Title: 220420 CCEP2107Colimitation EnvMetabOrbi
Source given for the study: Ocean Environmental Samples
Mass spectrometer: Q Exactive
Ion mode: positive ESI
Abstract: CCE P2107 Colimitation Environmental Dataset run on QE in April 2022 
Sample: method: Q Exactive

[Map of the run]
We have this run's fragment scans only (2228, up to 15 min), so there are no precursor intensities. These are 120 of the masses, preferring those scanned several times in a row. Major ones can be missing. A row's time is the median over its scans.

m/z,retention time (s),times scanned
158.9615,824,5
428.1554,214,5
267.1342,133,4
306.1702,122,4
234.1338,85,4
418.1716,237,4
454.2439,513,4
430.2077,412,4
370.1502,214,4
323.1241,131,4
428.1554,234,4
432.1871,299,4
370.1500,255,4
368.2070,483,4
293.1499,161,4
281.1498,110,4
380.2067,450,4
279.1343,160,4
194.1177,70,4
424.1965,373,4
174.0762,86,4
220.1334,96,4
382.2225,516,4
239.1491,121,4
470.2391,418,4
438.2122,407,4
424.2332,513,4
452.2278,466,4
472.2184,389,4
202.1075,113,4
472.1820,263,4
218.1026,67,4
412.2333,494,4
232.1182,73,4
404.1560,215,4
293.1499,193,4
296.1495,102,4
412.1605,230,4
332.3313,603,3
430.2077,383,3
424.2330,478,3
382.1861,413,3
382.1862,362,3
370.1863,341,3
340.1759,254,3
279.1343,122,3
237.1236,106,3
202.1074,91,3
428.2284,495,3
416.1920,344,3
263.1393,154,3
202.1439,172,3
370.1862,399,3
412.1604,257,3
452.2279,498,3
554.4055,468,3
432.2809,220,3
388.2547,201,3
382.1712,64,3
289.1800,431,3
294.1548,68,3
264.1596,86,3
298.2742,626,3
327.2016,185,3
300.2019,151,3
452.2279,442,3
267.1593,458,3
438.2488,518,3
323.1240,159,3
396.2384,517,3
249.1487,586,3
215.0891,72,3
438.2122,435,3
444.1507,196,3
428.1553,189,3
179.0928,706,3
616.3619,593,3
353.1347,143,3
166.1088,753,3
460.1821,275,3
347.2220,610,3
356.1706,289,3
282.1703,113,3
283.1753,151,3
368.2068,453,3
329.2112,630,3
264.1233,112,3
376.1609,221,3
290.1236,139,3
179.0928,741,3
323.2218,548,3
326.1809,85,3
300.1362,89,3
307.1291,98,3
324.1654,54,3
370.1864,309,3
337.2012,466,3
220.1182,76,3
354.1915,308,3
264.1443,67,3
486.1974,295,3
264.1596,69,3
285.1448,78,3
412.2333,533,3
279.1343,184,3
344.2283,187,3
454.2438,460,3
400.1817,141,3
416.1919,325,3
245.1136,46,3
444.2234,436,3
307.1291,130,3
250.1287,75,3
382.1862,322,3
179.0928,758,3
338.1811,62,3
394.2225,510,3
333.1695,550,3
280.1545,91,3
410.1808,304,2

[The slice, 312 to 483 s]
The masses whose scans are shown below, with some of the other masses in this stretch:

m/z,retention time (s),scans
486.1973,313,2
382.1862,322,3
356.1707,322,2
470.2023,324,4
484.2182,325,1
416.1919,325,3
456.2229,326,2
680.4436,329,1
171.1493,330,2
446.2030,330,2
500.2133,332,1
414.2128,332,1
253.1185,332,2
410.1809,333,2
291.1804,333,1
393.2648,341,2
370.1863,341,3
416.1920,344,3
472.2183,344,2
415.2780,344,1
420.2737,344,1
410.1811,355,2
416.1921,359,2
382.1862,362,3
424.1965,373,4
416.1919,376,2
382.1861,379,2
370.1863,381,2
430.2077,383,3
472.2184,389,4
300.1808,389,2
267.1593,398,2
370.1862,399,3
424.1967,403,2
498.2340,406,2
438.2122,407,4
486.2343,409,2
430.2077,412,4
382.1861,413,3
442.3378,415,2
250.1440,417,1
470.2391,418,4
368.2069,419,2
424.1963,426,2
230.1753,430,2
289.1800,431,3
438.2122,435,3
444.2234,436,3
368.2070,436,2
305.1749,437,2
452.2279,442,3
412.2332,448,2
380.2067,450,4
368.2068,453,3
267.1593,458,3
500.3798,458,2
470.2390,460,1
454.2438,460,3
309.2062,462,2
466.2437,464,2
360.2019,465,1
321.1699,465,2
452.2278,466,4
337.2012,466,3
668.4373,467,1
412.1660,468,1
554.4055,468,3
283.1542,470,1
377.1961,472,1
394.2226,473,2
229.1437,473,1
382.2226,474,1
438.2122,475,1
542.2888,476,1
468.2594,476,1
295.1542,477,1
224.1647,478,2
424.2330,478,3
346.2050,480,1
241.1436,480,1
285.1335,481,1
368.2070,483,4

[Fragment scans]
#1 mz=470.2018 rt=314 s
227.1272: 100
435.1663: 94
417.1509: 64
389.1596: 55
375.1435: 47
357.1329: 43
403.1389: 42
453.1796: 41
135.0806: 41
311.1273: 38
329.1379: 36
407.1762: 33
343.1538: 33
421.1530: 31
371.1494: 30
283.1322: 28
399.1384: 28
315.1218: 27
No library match. Formula: undetermined. Low-mass fragments fit 135.0806 C9H11O+.

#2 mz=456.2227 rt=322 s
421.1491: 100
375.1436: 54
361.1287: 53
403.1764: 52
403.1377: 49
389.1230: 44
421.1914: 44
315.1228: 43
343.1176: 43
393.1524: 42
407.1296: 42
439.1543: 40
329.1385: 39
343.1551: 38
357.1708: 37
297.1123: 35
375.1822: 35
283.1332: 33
Ion C22H34NO9+, likely [M+NH4]+ of C22H30O9; structure open.

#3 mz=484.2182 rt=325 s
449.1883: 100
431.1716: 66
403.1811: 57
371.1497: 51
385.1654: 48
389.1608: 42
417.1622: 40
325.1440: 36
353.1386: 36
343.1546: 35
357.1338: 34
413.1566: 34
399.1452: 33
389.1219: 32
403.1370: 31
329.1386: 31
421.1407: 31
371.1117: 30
Composition C23H34NO10+; not identified further.

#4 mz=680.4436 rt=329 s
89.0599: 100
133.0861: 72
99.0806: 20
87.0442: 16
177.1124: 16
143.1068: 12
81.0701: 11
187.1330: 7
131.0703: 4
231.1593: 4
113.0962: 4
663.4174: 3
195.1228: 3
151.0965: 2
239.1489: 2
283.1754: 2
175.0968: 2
Tentatively OCCOCCOCCOCCOCCOCCOCCCCOCCOCCOCCOCCOCCOCCOCCO or a related isomer (C30H62O15, [M+NH4]+).

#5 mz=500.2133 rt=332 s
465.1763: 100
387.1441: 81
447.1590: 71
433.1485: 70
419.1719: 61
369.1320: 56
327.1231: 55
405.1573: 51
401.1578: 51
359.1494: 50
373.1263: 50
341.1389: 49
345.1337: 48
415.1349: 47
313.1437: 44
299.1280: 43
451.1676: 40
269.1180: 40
Ion formula probably C23H34NO11+.

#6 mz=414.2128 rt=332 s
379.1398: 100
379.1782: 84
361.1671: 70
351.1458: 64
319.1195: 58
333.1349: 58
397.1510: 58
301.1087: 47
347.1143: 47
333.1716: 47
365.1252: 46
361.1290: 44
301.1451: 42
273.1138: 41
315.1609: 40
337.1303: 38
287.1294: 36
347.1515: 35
Composition C20H32NO8+; not identified further. A better scan would help confirm this.

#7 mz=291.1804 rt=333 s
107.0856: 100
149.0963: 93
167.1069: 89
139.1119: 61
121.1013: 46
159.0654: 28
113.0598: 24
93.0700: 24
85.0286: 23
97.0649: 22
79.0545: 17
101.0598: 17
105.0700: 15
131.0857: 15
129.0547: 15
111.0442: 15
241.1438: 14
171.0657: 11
Ion C14H27O6+, likely [M+H]+ of C14H26O6; structure open.

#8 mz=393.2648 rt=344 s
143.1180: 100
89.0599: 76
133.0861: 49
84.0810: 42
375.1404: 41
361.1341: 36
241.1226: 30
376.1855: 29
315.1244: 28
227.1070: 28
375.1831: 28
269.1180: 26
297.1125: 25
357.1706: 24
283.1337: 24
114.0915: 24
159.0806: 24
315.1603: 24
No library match. Formula: undetermined. Low-mass fragments fit 143.1180 C7H15N2O+, 133.0861 C6H13O3+, 114.0915 C6H12NO+, 89.0599 C4H9O2+, 84.0810 C5H10N+.

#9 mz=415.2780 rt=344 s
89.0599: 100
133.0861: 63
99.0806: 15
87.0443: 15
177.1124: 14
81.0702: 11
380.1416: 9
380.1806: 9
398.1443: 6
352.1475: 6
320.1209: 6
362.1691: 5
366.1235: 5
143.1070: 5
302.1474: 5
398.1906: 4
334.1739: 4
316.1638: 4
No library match. Formula: undetermined. Low-mass fragments fit 133.0861 C6H13O3+, 99.0806 C6H11O+, 89.0599 C4H9O2+, 87.0443 C4H7O2+, 81.0702 C6H9+.

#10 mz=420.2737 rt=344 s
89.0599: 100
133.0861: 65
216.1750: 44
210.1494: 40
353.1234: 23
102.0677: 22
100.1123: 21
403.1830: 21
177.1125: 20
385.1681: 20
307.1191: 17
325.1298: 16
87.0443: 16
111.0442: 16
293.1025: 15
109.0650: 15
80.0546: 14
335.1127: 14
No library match. Tentative formulas, best first: C24H38NO5+ 0.18. Low-mass fragments fit 133.0861 C6H13O3+, 111.0442 C6H7O2+, 100.1123 C6H14N+, 89.0599 C4H9O2+, 87.0443 C4H7O2+.

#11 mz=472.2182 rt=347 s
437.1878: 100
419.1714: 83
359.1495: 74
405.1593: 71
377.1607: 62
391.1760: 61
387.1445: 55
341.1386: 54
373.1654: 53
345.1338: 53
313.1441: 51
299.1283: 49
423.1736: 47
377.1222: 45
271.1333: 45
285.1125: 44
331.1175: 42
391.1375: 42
Composition C22H34NO10+; not identified further.

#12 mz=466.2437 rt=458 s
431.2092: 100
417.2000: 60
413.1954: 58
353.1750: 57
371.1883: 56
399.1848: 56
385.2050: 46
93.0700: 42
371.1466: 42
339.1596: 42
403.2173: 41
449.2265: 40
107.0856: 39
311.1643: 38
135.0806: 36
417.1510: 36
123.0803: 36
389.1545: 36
Ion C24H36NO8+, likely [M+NH4]+ of C24H32O8; structure open.

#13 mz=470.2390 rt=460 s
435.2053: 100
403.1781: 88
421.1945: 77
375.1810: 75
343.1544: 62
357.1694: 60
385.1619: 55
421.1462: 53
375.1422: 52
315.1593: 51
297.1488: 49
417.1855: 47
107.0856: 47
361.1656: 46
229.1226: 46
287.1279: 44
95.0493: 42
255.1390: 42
Ion C23H36NO9+, likely [M+NH4]+ of C23H32O9; structure open. A better scan would help confirm this.

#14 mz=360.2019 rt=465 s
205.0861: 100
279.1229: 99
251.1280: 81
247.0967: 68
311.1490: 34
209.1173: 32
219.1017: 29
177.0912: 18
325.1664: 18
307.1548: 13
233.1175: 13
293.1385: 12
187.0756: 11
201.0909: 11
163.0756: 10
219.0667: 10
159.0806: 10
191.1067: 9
Reads as calcium adduct ion (CaC12H33N4O4Na+).

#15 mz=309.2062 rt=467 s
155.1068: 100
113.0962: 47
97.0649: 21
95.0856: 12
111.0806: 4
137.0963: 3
Composition C18H29O4+; not identified further.

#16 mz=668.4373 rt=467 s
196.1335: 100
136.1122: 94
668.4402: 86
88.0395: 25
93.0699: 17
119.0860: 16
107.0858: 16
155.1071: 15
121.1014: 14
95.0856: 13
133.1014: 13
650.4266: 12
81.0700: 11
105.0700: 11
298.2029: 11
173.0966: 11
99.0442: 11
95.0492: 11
Composition C36H62NO10+; not identified further.

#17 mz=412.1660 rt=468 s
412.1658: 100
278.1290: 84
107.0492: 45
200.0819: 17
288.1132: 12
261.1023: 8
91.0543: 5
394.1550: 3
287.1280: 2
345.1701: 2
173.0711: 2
C25H21N3O3, seen as [M+H]+. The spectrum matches Coelenteramide, O=C(Cc1ccc(O)cc1)Nc1ncc(-c2ccc(O)cc2)nc1Cc1ccccc1 (MSI level 2).

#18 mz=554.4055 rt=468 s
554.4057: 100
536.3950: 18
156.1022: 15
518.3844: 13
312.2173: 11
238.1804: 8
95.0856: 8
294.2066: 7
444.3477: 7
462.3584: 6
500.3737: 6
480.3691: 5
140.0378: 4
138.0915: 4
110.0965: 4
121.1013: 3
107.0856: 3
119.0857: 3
Ion C31H56NO7+, likely [M+H]+ of C31H55NO7; structure open.

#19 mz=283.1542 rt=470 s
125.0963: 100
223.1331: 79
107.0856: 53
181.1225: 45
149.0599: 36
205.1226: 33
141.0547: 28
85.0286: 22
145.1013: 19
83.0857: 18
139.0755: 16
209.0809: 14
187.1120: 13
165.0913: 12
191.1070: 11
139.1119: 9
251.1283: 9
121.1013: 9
Composition C15H23O5+; not identified further.

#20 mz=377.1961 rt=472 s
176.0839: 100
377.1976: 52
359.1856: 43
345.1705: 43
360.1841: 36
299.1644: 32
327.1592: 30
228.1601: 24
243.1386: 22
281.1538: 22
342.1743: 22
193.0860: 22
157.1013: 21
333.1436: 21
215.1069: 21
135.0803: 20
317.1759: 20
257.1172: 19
Ion C21H29O6+, likely [M+H]+ of C21H28O6; structure open.

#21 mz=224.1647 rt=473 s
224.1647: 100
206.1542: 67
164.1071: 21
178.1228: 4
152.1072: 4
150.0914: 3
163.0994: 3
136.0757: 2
Ion C13H22NO2+, likely [M+H]+ of C13H21NO2; structure open.

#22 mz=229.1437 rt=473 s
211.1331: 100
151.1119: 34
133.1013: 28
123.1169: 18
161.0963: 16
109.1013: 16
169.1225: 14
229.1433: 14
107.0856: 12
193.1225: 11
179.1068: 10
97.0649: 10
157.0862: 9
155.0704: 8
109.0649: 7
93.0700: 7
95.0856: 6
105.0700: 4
Ion C12H21O4+, likely [M+H]+ of C12H20O4; structure open.

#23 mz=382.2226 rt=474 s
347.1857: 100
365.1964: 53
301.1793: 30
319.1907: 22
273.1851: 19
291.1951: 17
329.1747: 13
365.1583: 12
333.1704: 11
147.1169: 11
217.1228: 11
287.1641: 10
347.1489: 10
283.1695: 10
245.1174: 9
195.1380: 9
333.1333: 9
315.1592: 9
Ion C20H32NO6+, likely [M+NH4]+ of C20H28O6; structure open.

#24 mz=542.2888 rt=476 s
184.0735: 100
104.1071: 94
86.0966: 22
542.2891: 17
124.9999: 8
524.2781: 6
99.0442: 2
Precursor ion composition C27H45NO8P+; no structure assigned.

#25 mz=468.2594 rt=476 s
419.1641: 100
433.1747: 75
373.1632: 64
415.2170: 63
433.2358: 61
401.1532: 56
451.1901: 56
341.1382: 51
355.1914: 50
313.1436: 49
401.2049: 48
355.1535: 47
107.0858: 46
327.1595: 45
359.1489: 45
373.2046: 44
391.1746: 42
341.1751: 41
Composition C24H38NO8+; not identified further.

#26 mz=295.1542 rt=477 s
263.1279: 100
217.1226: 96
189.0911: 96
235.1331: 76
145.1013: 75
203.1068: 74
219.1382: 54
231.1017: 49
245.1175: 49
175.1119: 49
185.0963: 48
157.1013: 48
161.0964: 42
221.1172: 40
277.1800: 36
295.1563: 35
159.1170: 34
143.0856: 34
Composition C16H23O5+; not identified further.

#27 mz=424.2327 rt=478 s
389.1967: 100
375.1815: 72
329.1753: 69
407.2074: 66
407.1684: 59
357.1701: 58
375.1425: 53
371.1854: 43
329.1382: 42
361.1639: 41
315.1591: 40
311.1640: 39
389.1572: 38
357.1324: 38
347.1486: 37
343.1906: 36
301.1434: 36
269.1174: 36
Ion C22H34NO7+, likely [M+NH4]+ of C22H30O7; structure open.

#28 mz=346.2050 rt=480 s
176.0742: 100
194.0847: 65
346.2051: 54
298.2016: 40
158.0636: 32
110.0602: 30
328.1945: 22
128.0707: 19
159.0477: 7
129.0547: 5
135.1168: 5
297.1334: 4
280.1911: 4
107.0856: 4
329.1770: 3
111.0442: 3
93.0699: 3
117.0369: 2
Ion formula probably C17H32NO4S+.

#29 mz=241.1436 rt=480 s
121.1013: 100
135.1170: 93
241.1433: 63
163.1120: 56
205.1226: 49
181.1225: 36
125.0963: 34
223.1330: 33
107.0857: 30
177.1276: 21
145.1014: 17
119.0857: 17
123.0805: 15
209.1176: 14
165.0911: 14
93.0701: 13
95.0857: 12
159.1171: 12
Ion C13H21O4+, likely [M+H]+ of C13H20O4; structure open.

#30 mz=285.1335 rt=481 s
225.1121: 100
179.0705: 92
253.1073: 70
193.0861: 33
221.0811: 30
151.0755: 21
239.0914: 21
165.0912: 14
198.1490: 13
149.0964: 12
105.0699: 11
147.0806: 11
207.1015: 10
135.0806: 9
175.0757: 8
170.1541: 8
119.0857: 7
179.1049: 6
Ion C14H21O6+, likely [M+H]+ of C14H20O6; structure open.

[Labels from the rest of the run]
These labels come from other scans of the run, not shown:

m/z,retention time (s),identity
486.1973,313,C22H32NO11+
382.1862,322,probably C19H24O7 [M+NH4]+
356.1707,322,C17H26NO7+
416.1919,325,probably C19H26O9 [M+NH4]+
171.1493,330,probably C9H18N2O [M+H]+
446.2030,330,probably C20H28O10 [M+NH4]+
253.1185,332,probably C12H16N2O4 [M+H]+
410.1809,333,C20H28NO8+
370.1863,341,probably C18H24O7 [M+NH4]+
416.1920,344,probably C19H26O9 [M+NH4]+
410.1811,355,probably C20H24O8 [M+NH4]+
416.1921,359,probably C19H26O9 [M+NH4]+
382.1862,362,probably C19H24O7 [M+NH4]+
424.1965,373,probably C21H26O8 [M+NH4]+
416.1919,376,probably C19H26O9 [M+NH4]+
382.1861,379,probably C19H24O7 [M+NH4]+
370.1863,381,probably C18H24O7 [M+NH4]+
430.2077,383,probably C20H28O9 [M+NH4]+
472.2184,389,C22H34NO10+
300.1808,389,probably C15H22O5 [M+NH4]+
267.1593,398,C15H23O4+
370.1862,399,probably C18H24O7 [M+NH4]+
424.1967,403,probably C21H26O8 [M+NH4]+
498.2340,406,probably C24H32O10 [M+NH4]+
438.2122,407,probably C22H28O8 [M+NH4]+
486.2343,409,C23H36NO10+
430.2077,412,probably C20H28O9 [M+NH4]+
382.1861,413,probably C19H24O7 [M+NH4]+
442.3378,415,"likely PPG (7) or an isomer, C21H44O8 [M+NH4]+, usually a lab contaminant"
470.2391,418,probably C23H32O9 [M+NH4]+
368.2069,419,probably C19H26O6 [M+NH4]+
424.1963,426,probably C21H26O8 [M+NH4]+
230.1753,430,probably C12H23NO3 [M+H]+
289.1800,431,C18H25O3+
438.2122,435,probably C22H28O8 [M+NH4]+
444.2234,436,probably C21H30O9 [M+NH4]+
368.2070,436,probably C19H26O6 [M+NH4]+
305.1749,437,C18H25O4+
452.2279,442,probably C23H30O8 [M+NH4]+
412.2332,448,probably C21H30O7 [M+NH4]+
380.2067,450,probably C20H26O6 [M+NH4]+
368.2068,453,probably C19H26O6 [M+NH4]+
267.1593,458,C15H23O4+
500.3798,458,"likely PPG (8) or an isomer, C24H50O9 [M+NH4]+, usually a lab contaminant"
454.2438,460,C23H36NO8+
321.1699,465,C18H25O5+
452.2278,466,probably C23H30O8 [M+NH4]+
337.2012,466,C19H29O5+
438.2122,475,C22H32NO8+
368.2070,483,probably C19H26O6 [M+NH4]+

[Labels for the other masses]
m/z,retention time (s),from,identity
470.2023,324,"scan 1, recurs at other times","not assigned (perhaps background, or a peak's tail)"
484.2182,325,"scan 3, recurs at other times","probably C23H34NO10+ (perhaps background, or a peak's tail)"
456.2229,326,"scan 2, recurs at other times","probably C22H30O9 [M+NH4]+ (perhaps background, or a peak's tail)"
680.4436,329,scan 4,"tentatively OCCOCCOCCOCCOCCOCCOCCCCOCCOCCOCCOCCOCCOCCOCCO or an isomer, C30H62O15 [M+NH4]+, usually a lab contaminant"
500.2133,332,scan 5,tentatively C23H34NO11+
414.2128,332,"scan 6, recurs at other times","probably C20H32NO8+ (perhaps background, or a peak's tail)"
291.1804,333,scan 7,probably C14H26O6 [M+H]+
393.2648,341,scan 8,not assigned
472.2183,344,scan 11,C22H34NO10+
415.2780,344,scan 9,not assigned
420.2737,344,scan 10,not assigned
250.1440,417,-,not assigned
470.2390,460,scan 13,probably C23H32O9 [M+NH4]+
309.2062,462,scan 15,C18H29O4+
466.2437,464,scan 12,probably C24H32O8 [M+NH4]+
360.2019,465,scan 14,probably a calcium adduct ion
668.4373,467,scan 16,C36H62NO10+
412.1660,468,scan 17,"putatively Coelenteramide, C25H21N3O3 [M+H]+"
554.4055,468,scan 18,probably C31H55NO7 [M+H]+
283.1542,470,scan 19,C15H23O5+
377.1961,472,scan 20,probably C21H28O6 [M+H]+
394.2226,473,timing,probably [M+NH4]+ of the molecule that gives 377.1961 (C21H28O6)
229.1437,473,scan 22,probably C12H20O4 [M+H]+
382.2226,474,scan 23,probably C20H28O6 [M+NH4]+
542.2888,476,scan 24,C27H45NO8P+
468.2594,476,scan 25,probably C24H38NO8+
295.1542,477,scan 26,C16H23O5+
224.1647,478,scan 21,probably C13H21NO2 [M+H]+
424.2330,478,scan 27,probably C22H30O7 [M+NH4]+
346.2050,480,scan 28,tentatively C17H32NO4S+
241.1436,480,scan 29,probably C13H20O4 [M+H]+
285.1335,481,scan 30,probably C14H20O6 [M+H]+

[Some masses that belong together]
- At 472 s, 2 masses probably come from one molecule, C21H28O6: 377.1961 [M+H]+ and 394.2226 [M+NH4]+.